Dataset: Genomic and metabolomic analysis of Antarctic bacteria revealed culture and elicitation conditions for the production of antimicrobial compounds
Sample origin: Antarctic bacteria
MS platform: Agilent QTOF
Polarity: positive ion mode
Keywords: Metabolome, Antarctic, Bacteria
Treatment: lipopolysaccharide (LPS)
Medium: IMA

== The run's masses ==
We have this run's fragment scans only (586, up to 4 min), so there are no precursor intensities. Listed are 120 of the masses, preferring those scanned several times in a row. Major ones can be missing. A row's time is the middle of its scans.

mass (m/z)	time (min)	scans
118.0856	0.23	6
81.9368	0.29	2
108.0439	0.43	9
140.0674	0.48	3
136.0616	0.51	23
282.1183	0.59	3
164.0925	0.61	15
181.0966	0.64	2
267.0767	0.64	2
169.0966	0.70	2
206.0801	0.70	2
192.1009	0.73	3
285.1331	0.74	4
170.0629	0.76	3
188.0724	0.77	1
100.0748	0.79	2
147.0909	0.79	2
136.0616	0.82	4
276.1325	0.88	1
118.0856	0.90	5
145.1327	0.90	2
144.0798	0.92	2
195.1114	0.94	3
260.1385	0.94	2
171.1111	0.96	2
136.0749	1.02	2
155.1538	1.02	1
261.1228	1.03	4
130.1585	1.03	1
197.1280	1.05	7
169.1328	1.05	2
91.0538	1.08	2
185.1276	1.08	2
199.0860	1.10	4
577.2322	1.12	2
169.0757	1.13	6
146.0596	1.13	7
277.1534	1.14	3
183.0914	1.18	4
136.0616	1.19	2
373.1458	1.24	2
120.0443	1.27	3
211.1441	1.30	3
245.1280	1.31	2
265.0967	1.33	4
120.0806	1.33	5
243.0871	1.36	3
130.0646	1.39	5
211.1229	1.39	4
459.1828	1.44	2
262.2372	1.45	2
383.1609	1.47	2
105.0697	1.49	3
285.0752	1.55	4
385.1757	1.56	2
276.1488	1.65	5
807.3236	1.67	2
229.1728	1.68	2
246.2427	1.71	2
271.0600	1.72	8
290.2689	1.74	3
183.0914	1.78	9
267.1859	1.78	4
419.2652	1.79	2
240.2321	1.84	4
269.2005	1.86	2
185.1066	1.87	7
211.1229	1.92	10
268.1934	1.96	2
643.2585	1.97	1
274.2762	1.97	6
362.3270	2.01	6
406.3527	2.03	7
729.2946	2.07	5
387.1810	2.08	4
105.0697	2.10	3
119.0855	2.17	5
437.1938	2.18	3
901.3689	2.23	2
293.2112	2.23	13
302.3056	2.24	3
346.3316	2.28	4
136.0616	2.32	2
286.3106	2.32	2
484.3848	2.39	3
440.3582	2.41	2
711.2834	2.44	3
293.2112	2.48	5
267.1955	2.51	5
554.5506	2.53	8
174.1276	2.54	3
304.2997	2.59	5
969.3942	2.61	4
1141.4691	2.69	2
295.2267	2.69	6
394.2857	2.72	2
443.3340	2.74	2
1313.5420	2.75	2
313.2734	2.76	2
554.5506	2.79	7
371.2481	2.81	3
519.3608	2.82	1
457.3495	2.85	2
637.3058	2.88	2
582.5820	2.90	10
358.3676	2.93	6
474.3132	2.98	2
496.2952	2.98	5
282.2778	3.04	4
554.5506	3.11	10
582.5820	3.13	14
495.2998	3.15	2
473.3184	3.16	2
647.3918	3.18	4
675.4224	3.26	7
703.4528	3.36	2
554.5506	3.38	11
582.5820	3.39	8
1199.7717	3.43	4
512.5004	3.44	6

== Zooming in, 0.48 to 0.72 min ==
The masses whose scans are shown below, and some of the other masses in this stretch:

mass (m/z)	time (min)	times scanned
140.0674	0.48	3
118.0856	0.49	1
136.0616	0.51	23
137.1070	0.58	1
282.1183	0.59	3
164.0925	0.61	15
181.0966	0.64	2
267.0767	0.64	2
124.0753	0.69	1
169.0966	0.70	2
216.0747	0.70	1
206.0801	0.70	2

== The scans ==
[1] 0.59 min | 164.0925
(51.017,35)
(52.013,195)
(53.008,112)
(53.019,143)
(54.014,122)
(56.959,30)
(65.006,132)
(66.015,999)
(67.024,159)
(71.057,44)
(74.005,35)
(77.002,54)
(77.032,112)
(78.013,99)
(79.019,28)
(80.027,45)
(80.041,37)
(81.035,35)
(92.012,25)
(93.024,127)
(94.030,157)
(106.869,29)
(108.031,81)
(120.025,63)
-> Ion formula probably C7H10N5+. A better scan would help confirm this. Much of the strong signal is not assigned to this ion.

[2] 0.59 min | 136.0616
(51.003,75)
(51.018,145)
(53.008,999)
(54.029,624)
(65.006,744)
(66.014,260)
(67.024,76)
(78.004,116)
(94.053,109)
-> Ion formula probably C5H6N5+. A better scan would help confirm this. Much of the strong signal is not assigned to this ion.

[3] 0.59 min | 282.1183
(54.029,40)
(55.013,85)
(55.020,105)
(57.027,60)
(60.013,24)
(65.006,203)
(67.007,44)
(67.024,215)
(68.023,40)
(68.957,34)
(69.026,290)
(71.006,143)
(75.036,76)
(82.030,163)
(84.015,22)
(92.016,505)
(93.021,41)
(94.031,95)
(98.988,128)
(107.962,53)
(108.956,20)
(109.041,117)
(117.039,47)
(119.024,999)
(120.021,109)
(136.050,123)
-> Assigned ions: 136.050 C6H6N3O+, 109.041 C5H5N2O+, 82.030 C4H4NO+. Ion formula probably C11H16N5O4+. Much of the strong signal is not assigned to this ion.

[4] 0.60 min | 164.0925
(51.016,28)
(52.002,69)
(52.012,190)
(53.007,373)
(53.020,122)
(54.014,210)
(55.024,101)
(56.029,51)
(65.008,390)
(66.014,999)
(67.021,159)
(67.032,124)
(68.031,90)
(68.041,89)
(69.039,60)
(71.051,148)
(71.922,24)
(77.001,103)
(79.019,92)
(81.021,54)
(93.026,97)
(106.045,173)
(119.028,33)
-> Ion formula probably C7H10N5+. A better scan would help confirm this. Much of the strong signal is not assigned to this ion.

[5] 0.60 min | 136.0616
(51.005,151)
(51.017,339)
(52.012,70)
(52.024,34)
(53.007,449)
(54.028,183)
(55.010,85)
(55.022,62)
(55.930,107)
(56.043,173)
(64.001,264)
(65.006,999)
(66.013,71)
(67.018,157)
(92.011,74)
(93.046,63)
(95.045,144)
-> Ion formula probably C5H6N5+. A better scan would help confirm this. Much of the strong signal is not assigned to this ion.

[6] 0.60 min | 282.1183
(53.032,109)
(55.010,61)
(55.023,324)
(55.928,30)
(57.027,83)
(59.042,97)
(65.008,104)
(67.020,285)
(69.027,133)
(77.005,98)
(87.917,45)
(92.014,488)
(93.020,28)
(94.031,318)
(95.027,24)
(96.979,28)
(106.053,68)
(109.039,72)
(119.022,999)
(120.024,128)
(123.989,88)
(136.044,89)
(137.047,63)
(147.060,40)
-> Ion formula probably C11H16N5O4+.

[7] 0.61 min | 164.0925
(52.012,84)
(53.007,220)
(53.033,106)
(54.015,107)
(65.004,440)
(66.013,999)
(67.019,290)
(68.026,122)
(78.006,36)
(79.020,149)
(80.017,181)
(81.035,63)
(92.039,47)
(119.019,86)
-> Ion formula probably C7H10N5+. A better scan would help confirm this. Much of the strong signal is not assigned to this ion.

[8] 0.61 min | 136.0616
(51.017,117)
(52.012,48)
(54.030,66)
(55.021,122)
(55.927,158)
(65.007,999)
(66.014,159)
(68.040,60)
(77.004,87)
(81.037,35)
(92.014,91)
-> Ion formula probably C5H6N5+. A better scan would help confirm this. Much of the strong signal is not assigned to this ion.

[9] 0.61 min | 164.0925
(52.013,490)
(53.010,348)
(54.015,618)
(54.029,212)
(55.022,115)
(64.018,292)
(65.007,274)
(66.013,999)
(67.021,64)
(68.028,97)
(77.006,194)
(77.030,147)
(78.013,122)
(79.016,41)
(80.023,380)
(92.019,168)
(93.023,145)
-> Ion formula C7H10N5+; adduct and structure open. A better scan would help confirm this. Much of the strong signal is not assigned to this ion.

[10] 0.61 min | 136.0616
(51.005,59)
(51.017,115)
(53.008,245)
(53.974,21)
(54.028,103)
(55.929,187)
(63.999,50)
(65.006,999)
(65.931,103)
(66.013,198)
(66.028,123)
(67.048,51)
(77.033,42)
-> Ion formula probably C5H6N5+. A better scan would help confirm this. Much of the strong signal is not assigned to this ion.

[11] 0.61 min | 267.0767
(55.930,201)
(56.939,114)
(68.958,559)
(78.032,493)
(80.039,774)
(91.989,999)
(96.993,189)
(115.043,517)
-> Ion formula probably C15H11N2O3+. A better scan would help confirm this.

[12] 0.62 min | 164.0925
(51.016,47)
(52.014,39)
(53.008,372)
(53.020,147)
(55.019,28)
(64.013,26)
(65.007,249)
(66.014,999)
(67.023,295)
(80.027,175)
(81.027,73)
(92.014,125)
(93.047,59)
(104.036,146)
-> Ion formula C7H10N5+; adduct and structure open. A better scan would help confirm this. Much of the strong signal is not assigned to this ion.

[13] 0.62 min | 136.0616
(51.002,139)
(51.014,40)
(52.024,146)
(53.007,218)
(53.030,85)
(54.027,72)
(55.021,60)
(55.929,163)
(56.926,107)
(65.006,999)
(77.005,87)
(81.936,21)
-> Ion formula probably C5H6N5+. A better scan would help confirm this. Much of the strong signal is not assigned to this ion.

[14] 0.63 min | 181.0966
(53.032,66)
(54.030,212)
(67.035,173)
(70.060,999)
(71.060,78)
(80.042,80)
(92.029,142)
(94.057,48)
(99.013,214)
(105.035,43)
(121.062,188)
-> Ion formula C9H13N2O2+; adduct and structure open. A better scan would help confirm this. Much of the strong signal is not assigned to this ion.

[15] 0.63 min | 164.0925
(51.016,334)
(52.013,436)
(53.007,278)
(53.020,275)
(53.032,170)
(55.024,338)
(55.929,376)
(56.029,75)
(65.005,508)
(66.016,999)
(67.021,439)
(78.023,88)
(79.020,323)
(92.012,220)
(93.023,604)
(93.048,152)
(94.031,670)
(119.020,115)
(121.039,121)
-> Ion formula C7H10N5+; adduct and structure open. A better scan would help confirm this. Much of the strong signal is not assigned to this ion.

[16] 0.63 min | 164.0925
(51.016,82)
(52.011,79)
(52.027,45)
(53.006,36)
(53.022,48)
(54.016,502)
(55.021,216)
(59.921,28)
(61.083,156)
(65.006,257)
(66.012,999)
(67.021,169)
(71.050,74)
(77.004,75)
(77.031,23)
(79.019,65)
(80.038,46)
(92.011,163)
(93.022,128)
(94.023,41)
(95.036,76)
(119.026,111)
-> Ion formula C7H10N5+; adduct and structure open. A better scan would help confirm this. Much of the strong signal is not assigned to this ion.

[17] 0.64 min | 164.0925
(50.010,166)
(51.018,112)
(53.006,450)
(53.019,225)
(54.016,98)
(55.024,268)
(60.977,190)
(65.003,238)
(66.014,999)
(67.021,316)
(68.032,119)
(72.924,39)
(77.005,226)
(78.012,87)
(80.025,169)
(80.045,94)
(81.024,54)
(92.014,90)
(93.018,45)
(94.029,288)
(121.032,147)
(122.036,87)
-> Ion formula probably C7H10N5+. A better scan would help confirm this. Much of the strong signal is not assigned to this ion.

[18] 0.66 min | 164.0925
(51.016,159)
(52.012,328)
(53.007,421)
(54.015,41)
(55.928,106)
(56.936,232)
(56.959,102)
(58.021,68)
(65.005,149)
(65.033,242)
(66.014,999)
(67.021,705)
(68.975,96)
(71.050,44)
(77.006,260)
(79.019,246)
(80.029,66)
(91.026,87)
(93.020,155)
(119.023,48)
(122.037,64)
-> Ion formula probably C7H10N5+. A better scan would help confirm this. Much of the strong signal is not assigned to this ion.

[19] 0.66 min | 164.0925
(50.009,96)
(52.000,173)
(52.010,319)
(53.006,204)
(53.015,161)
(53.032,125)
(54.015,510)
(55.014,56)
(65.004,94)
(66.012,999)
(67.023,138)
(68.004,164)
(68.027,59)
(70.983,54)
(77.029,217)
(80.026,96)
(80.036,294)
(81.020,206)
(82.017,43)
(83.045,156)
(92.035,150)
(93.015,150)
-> Ion formula C7H10N5+; adduct and structure open. A better scan would help confirm this. Much of the strong signal is not assigned to this ion.

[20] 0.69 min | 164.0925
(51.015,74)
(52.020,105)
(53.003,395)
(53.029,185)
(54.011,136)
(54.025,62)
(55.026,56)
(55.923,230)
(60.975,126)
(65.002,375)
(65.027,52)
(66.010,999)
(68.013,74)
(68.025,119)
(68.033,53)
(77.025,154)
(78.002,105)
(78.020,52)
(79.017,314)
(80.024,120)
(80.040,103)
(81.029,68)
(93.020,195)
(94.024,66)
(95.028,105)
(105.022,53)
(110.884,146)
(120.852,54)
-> Ion formula C7H10N5+; adduct and structure open. A better scan would help confirm this. Much of the strong signal is not assigned to this ion.

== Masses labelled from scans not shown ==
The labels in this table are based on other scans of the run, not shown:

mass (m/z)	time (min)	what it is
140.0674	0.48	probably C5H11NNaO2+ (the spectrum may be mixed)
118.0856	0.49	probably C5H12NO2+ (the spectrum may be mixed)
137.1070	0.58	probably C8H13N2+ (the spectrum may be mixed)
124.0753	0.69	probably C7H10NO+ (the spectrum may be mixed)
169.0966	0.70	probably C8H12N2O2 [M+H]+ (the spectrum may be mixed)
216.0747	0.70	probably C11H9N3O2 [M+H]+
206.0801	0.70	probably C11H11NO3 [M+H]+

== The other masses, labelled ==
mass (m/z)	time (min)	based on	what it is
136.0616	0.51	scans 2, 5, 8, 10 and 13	tentatively C5H6N5+ (the spectrum may be mixed)
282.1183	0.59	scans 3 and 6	tentatively C11H16N5O4+ (the spectrum may be mixed)
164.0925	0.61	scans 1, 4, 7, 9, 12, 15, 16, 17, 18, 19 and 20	tentatively C7H10N5+ (the spectrum may be mixed)
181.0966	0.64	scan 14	probably C9H13N2O2+ (the spectrum may be mixed)
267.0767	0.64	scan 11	tentatively C15H11N2O3+